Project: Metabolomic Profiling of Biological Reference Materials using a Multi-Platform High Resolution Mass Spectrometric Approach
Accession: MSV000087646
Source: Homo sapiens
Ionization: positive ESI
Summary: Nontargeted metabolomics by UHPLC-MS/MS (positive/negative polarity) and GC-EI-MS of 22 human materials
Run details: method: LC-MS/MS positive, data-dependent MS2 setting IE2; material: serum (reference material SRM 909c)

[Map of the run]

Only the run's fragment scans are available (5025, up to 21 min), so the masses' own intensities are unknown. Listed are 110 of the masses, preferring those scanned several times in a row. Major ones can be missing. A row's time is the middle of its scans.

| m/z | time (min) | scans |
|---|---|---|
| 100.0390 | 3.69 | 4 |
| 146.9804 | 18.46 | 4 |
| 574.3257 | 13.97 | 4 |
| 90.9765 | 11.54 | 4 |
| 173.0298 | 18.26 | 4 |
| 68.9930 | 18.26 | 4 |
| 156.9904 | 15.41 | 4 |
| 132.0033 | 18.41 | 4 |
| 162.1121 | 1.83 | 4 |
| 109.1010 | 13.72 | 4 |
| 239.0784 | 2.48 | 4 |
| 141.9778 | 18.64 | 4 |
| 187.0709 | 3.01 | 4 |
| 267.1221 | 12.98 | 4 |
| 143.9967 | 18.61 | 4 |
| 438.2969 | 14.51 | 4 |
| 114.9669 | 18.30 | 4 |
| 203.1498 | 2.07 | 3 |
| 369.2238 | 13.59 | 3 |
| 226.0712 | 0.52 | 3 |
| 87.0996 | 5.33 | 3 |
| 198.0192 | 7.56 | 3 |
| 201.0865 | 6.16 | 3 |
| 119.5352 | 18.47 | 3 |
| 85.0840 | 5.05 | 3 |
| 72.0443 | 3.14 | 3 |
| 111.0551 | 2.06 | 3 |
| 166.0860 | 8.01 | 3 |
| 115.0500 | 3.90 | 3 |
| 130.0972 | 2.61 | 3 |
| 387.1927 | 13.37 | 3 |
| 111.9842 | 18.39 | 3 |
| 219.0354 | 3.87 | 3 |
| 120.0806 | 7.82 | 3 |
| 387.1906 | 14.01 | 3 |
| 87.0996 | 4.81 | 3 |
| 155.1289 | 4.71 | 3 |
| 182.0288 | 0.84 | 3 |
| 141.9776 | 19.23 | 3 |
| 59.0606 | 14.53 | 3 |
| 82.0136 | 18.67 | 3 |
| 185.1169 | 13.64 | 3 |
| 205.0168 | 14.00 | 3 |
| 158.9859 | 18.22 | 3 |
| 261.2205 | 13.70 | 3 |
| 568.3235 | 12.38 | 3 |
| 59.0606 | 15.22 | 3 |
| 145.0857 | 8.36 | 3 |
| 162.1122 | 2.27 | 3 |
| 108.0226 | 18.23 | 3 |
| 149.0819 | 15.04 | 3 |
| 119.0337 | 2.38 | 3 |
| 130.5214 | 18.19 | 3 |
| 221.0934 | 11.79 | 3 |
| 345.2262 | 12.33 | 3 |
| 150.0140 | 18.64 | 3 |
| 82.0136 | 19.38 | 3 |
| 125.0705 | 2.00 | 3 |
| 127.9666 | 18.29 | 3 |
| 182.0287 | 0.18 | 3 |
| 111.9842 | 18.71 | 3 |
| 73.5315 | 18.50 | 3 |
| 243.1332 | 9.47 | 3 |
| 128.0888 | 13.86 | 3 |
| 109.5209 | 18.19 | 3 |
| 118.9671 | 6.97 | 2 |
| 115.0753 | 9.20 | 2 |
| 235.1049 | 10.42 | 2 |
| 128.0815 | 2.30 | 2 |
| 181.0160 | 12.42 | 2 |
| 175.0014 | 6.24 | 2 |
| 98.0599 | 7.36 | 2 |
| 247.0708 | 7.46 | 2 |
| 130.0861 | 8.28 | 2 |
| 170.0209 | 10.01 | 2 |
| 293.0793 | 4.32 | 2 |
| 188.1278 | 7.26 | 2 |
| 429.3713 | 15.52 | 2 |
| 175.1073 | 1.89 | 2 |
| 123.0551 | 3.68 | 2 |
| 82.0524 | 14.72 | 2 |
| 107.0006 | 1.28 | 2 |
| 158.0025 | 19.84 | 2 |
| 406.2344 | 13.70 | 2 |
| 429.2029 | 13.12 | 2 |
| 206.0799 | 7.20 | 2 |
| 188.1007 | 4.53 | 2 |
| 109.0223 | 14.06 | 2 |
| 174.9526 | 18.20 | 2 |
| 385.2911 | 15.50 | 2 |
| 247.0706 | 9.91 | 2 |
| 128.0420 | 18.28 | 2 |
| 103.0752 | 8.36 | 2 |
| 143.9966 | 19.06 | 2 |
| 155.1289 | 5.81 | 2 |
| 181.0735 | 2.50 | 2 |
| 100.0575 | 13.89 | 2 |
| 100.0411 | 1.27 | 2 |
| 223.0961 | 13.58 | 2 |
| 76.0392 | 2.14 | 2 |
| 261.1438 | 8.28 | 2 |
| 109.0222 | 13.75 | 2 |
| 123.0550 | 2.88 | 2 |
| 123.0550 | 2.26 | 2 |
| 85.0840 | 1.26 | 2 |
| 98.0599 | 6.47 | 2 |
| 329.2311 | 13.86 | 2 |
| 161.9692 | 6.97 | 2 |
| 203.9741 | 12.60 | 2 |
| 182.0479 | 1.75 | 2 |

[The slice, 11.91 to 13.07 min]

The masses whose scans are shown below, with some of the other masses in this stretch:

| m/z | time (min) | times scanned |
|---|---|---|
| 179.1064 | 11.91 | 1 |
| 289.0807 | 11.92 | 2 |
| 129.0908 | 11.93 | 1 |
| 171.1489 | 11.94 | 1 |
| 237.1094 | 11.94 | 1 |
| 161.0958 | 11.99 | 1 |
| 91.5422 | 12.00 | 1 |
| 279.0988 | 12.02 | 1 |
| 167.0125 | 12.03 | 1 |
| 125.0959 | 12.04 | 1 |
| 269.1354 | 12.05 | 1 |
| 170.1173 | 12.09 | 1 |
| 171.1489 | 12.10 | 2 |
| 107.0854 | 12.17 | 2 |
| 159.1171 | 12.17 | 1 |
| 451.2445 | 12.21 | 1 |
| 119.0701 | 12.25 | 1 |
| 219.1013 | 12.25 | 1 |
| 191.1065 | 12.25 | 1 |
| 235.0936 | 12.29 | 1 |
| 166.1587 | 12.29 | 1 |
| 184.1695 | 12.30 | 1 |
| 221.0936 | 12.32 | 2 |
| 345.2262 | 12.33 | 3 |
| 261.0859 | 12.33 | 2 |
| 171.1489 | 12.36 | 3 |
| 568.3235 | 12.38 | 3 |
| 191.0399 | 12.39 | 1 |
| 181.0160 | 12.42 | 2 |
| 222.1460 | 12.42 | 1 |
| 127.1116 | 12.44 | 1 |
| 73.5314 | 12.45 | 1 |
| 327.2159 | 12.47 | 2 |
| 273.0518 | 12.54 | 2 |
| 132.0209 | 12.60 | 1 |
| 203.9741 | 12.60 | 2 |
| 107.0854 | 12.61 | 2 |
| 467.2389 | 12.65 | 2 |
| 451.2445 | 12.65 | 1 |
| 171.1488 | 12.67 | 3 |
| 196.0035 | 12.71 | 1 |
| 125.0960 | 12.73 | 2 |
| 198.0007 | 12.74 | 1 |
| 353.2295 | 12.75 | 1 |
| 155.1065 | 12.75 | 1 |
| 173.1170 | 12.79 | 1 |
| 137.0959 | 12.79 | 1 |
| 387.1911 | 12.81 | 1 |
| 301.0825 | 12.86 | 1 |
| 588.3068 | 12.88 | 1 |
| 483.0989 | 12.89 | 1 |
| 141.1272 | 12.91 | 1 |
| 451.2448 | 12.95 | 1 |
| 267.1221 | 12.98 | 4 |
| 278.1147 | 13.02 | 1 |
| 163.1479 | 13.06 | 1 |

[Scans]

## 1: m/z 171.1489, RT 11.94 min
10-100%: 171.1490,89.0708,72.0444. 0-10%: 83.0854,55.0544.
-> Ion C9H19N2O+, likely [M+H]+ of C9H18N2O; structure open. Confidence 0.91.
Possible structures for C9H18N2O [M+H]+ (probability): 3-Cyclohexyl-1,1-dimethylurea, CN(C)C(=O)NC1CCCCC1 (0.28) | other (0.72)
Assigned peaks: m/z 55.0544 C4H7+ | m/z 72.0444 C3H6NO+ (C6H13N lost) | m/z 83.0854 C6H11+ (C3H8N2O lost) | m/z 89.0708 C3H9N2O+ (C6H10 lost) | m/z 171.1490 precursor

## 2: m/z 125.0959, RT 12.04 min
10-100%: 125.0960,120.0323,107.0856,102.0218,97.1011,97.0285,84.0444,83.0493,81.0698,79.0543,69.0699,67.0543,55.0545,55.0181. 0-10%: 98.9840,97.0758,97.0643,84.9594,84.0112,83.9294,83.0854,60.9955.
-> The ion is C8H13O+. Confidence 1.00.
Assigned peaks: m/z 55.0181 C3H3O+ (C5H10 lost) | m/z 55.0545 C4H7+ (C4H6O lost) | m/z 67.0543 C5H7+ (C3H6O lost) | m/z 69.0699 C5H9+ (C3H4O lost) | m/z 79.0543 C6H7+ (C2H6O lost) | m/z 81.0698 C6H9+ (C2H4O lost) | m/z 83.0493 C5H7O+ (C3H6 lost) | m/z 83.0854 C6H11+ (C2H2O lost) | m/z 97.0643 C6H9O+ (C2H4 lost) | m/z 97.1011 C7H13+ (CO lost) | m/z 107.0856 C8H11+ (H2O lost) | m/z 125.0960 precursor

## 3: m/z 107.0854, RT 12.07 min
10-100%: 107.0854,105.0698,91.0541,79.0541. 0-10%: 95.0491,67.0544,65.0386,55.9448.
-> The ion is C8H11+. Confidence 1.00.
Assigned peaks: m/z 65.0386 C5H5+ (C3H6 lost) | m/z 67.0544 C5H7+ (C3H4 lost) | m/z 79.0541 C6H7+ (C2H4 lost) | m/z 91.0541 C7H7+ (CH4 lost) | m/z 107.0854 precursor

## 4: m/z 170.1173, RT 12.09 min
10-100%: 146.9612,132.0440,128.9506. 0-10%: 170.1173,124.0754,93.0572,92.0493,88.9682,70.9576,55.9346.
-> Tentative composition C9H16NO2+. Another ion of the same compound would help confirm this. Much of the strong signal is not assigned to this ion.

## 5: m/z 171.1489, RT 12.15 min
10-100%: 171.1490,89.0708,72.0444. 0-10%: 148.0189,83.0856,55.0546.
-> Ion C9H19N2O+, likely [M+H]+ of C9H18N2O; structure open. Confidence 0.90.
Possible structures for C9H18N2O [M+H]+ (probability): 3-Cyclohexyl-1,1-dimethylurea, CN(C)C(=O)NC1CCCCC1 (0.28) | other (0.72)
Assigned peaks: m/z 55.0546 C4H7+ | m/z 72.0444 C3H6NO+ (C6H13N lost) | m/z 83.0856 C6H11+ (C3H8N2O lost) | m/z 89.0708 C3H9N2O+ (C6H10 lost) | m/z 171.1490 precursor

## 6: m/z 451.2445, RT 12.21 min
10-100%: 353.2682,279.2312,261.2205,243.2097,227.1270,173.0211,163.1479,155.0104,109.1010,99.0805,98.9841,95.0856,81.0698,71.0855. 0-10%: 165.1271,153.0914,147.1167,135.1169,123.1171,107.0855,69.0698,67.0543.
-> Probably LPA 18:2;O, C21H39O8P, as [M+H]+. Confidence 0.81.
Assigned peaks: m/z 67.0543 C5H7+ | m/z 69.0698 C5H9+ | m/z 71.0855 C5H11+ | m/z 81.0698 C6H9+ | m/z 95.0856 C7H11+ | m/z 98.9841 H4O4P+ | m/z 99.0805 C6H11O+ | m/z 107.0855 C8H11+ | m/z 109.1010 C8H13+ | m/z 123.1171 C9H15+ | m/z 135.1169 C10H15+ | m/z 147.1167 C11H15+ | m/z 153.0914 C9H13O2+ | m/z 155.0104 C3H8O5P+ | m/z 163.1479 C12H19+ | m/z 165.1271 C11H17O+ | m/z 173.0211 C3H10O6P+ | m/z 227.1270 C12H19O4+ | m/z 243.2097 C18H27+ | m/z 261.2205 C18H29O+ | m/z 279.2312 C18H31O2+ | m/z 353.2682 C21H37O4+ (H3PO4 lost)

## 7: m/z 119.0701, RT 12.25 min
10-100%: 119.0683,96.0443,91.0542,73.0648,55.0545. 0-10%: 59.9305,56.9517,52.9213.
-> Ion C5H11O3+, likely [M+H]+ of C5H10O3; structure open.

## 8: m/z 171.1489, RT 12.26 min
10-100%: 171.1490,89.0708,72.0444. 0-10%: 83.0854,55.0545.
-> Ion C9H19N2O+, likely [M+H]+ of C9H18N2O; structure open. Confidence 0.93.
Possible structures for C9H18N2O [M+H]+ (probability): 3-Cyclohexyl-1,1-dimethylurea, CN(C)C(=O)NC1CCCCC1 (0.38) | other (0.62)
Assigned peaks: m/z 55.0545 C4H7+ | m/z 72.0444 C3H6NO+ (C6H13N lost) | m/z 83.0854 C6H11+ (C3H8N2O lost) | m/z 89.0708 C3H9N2O+ (C6H10 lost) | m/z 171.1490 precursor

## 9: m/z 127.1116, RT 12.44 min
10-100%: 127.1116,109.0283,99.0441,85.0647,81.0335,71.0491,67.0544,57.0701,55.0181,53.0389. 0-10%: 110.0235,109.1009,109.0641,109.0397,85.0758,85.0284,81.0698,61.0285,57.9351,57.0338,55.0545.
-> Ion C8H15O+, likely [M+H]+ of C8H14O; structure open. Confidence 0.88.
Possible structures for C8H14O [M+H]+ (probability): Oct-1-en-3-one, C=CC(=O)CCCCC (0.27) | 3-ethenylhex-1-en-3-ol, C=CC(O)(C=C)CCC (0.05) | octa-1,5-dien-4-ol, C=CCC(O)C=CCC (0.04) | 4-methylhepta-1,6-dien-4-ol, C=CCC(C)(O)CC=C (0.04) | other (0.60)
Assigned peaks: m/z 53.0389 C4H5+ (C4H10O lost) | m/z 55.0181 C3H3O+ (C5H12 lost) | m/z 55.0545 C4H7+ (C4H8O lost) | m/z 57.0338 C3H5O+ (C5H10 lost) | m/z 57.0701 C4H9+ (C4H6O lost) | m/z 67.0544 C5H7+ (C3H8O lost) | m/z 71.0491 C4H7O+ (C4H8 lost) | m/z 81.0698 C6H9+ (C2H6O lost) | m/z 85.0647 C5H9O+ (C3H6 lost) | m/z 109.1009 C8H13+ (H2O lost) | m/z 127.1116 precursor

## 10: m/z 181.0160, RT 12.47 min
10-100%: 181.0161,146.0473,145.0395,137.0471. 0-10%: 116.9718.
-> Tentative composition C8H6ClN2O+. Confidence 0.80.
Assigned peaks: m/z 145.0395 C8H5N2O+ (HCl lost) | m/z 146.0473 C8H6N2O+• | m/z 181.0161 precursor

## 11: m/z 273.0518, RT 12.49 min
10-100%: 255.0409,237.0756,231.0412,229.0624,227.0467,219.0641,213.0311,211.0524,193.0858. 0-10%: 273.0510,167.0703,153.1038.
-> The ion is C12H14ClO5+. Confidence 0.94.
Assigned peaks: m/z 167.0703 C9H11O3+ | m/z 193.0858 C11H13O3+ (CHClO2 lost) | m/z 211.0524 C11H12ClO2+ (CH2O3 lost) | m/z 213.0311 C10H10ClO3+ (C2H4O2 lost) | m/z 219.0641 C12H11O4+ | m/z 227.0467 C11H12ClO3+ (CH2O2 lost) | m/z 229.0624 C11H14ClO3+ (CO2 lost) | m/z 231.0412 C10H12ClO4+ (C2H2O lost) | m/z 237.0756 C12H13O5+ (HCl lost) | m/z 255.0409 C12H12ClO4+ (H2O lost) | m/z 273.0510 precursor

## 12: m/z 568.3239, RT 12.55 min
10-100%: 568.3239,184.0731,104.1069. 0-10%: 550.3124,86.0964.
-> A weak lead: PC 18:1;O2, C26H50NO10P, [M+H]+. Confidence 0.84.
Assigned peaks: m/z 86.0964 C5H12N+ | m/z 104.1069 C5H14NO+ | m/z 184.0731 C5H15NO4P+ | m/z 550.3124 C26H49NO9P+ (H2O lost) | m/z 568.3239 precursor

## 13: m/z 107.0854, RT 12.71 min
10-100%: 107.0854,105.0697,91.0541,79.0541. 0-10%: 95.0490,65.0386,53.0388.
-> The ion is C8H11+. Confidence 1.00.
Assigned peaks: m/z 53.0388 C4H5+ (C4H6 lost) | m/z 65.0386 C5H5+ (C3H6 lost) | m/z 79.0541 C6H7+ (C2H4 lost) | m/z 91.0541 C7H7+ (CH4 lost) | m/z 107.0854 precursor

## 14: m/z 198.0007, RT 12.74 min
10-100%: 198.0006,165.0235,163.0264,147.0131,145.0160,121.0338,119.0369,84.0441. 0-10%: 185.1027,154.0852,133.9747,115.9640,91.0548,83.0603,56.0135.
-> By mass alone: 56.0135 C2H2NO+. Formula: undetermined. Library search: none.

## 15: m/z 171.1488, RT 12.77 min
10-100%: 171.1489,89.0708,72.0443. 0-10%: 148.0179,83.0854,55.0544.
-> Ion C9H19N2O+, likely [M+H]+ of C9H18N2O; structure open. Confidence 0.93.
Possible structures for C9H18N2O [M+H]+ (probability): 3-Cyclohexyl-1,1-dimethylurea, CN(C)C(=O)NC1CCCCC1 (0.38) | other (0.62)
Assigned peaks: m/z 55.0544 C4H7+ | m/z 72.0443 C3H6NO+ (C6H13N lost) | m/z 83.0854 C6H11+ (C3H8N2O lost) | m/z 89.0708 C3H9N2O+ (C6H10 lost) | m/z 171.1489 precursor

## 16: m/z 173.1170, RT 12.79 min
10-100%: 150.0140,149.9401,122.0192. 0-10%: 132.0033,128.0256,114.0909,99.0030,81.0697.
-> Tentative composition C9H17O3+. Another ion of the same compound would help confirm this. Much of the strong signal is not assigned to this ion.

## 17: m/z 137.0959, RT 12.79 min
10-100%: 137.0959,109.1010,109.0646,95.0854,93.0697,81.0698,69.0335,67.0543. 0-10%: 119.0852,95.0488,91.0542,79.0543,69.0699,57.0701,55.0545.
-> The ion is C9H13O+. Confidence 1.00.
Possible structures for C9H12O [M+H]+ (probability): 4-Ethyl-2-methylphenol, CCc1ccc(O)c(C)c1 (0.05) | 2-Ethyl-6-methylphenol, CCc1cccc(C)c1O (0.04) | Cc1ccc(C(C)O)cc1 (0.04) | 2-Ethyl-4-methylphenol, CCc1cc(C)ccc1O (0.03) | other (0.84)
Assigned peaks: m/z 55.0545 C4H7+ (C5H6O lost) | m/z 57.0701 C4H9+ (C5H4O lost) | m/z 67.0543 C5H7+ (C4H6O lost) | m/z 69.0335 C4H5O+ (C5H8 lost) | m/z 69.0699 C5H9+ (C4H4O lost) | m/z 79.0543 C6H7+ (C3H6O lost) | m/z 81.0698 C6H9+ (C3H4O lost) | m/z 91.0542 C7H7+ (C2H6O lost) | m/z 93.0697 C7H9+ (C2H4O lost) | m/z 95.0488 C6H7O+ (C3H6 lost) | m/z 95.0854 C7H11+ (C2H2O lost) | m/z 109.0646 C7H9O+ (C2H4 lost) | m/z 109.1010 C8H13+ (CO lost) | m/z 119.0852 C9H11+ (H2O lost) | m/z 137.0959 precursor

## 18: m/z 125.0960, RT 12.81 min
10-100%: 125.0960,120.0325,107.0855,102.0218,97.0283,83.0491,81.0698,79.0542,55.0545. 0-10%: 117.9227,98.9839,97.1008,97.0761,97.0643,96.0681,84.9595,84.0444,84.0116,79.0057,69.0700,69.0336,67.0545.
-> The ion is C8H13O+.

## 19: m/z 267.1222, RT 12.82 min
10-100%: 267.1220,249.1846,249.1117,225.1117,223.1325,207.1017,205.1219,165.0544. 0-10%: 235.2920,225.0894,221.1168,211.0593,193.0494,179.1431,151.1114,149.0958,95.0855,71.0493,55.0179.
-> The ion is C14H19O5+. Confidence 1.00.
Assigned peaks: m/z 55.0179 C3H3O+ | m/z 71.0493 C4H7O+ | m/z 95.0855 C7H11+ | m/z 149.0958 C10H13O+ | m/z 151.1114 C10H15O+ | m/z 165.0544 C9H9O3+ | m/z 179.1431 C12H19O+ (C2O4 lost) | m/z 193.0494 C10H9O4+ (C4H10O lost) | m/z 205.1219 C13H17O2+ (CH2O3 lost) | m/z 207.1017 C12H15O3+ (C2H4O2 lost) | m/z 211.0593 C10H11O5+ (C4H8 lost) | m/z 221.1168 C13H17O3+ (CH2O2 lost) | m/z 223.1325 C13H19O3+ (CO2 lost) | m/z 225.1117 C12H17O4+ (C2H2O lost) | m/z 249.1117 C14H17O4+ (H2O lost) | m/z 267.1220 precursor

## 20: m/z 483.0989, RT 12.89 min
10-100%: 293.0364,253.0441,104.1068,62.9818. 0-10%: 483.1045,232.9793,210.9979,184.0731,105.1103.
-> By mass alone: 104.1068 C5H14NO+. Ranked ion formulas (unconfirmed): C18H19N4O12+, score 0.08. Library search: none.

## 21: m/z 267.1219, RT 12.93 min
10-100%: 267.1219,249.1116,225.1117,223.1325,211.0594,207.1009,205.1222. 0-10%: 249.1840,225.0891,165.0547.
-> The ion is C14H19O5+. Confidence 1.00.
Assigned peaks: m/z 165.0547 C9H9O3+ | m/z 205.1222 C13H17O2+ (CH2O3 lost) | m/z 207.1009 C12H15O3+ (C2H4O2 lost) | m/z 211.0594 C10H11O5+ (C4H8 lost) | m/z 223.1325 C13H19O3+ (CO2 lost) | m/z 225.1117 C12H17O4+ (C2H2O lost) | m/z 249.1116 C14H17O4+ (H2O lost) | m/z 267.1219 precursor

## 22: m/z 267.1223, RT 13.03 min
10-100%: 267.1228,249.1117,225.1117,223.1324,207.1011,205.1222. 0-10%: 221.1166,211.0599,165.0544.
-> The ion is C14H19O5+. Confidence 1.00.
Assigned peaks: m/z 165.0544 C9H9O3+ | m/z 205.1222 C13H17O2+ (CH2O3 lost) | m/z 207.1011 C12H15O3+ (C2H4O2 lost) | m/z 211.0599 C10H11O5+ (C4H8 lost) | m/z 221.1166 C13H17O3+ (CH2O2 lost) | m/z 223.1324 C13H19O3+ (CO2 lost) | m/z 225.1117 C12H17O4+ (C2H2O lost) | m/z 249.1117 C14H17O4+ (H2O lost) | m/z 267.1228 precursor

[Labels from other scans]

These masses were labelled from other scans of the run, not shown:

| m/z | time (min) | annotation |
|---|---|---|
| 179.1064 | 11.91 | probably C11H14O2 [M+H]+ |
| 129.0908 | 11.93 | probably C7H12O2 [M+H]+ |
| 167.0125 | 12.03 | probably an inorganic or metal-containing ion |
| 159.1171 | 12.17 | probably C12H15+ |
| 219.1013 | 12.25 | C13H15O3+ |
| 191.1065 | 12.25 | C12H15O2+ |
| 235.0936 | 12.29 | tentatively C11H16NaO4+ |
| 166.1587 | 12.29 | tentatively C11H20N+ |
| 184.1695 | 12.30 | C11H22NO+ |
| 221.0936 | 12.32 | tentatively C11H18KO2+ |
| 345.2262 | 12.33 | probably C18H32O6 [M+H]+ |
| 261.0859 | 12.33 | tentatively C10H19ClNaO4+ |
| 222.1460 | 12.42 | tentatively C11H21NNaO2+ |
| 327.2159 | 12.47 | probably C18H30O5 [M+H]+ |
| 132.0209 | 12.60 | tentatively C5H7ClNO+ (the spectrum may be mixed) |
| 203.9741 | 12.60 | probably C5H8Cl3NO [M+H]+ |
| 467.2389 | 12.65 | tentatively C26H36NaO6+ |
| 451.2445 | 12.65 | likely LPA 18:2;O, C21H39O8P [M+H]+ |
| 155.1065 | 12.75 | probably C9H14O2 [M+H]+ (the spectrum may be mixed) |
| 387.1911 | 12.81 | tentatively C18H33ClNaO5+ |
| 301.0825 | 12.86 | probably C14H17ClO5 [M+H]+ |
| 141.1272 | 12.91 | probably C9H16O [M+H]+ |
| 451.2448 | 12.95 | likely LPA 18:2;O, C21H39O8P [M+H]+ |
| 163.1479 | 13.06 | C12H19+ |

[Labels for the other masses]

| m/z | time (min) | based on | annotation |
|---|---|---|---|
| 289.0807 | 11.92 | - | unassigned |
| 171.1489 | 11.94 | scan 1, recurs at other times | probably C9H18N2O [M+H]+ (perhaps background, or a peak's tail) |
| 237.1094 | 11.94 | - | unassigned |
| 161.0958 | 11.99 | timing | probably [M+H-H2O]+ of the molecule that gives 179.1064 (C11H14O2) |
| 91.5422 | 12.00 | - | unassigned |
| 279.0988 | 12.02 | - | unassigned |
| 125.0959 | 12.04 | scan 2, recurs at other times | C8H13O+ (perhaps background, or a peak's tail) |
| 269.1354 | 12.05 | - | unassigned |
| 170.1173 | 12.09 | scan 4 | tentatively C9H16NO2+ (the spectrum may be mixed) |
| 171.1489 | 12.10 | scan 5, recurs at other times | probably C9H18N2O [M+H]+ (perhaps background, or a peak's tail) |
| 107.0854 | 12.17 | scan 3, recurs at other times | C8H11+ (perhaps background, or a peak's tail) |
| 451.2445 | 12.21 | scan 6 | likely LPA 18:2;O, C21H39O8P [M+H]+ |
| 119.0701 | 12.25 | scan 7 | probably C5H10O3 [M+H]+ |
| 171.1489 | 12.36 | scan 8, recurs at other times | probably C9H18N2O [M+H]+ (perhaps background, or a peak's tail) |
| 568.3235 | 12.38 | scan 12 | tentatively PC 18:1;O2, C26H50NO10P [M+H]+ |
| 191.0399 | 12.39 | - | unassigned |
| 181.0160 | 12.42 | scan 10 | tentatively C8H6ClN2O+ |
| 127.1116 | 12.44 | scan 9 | probably C8H14O [M+H]+ |
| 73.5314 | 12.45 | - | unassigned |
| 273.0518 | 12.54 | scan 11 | C12H14ClO5+ |
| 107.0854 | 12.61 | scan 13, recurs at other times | C8H11+ (perhaps background, or a peak's tail) |
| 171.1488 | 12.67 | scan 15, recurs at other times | probably C9H18N2O [M+H]+ (perhaps background, or a peak's tail) |
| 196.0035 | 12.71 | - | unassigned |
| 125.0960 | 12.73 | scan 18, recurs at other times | probably C8H13O+ (perhaps background, or a peak's tail) |
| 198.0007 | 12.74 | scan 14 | unassigned |
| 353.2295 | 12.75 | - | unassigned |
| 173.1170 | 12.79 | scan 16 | tentatively C9H17O3+ (the spectrum may be mixed) |
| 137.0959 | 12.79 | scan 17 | C9H13O+ |
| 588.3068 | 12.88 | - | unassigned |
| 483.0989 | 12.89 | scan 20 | unassigned |
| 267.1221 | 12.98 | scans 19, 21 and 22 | C14H19O5+ |
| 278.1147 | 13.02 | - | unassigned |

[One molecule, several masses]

- At 11.91 min, 2 masses probably come from one molecule, C11H14O2: 179.1064 [M+H]+ and 161.0958 [M+H-H2O]+.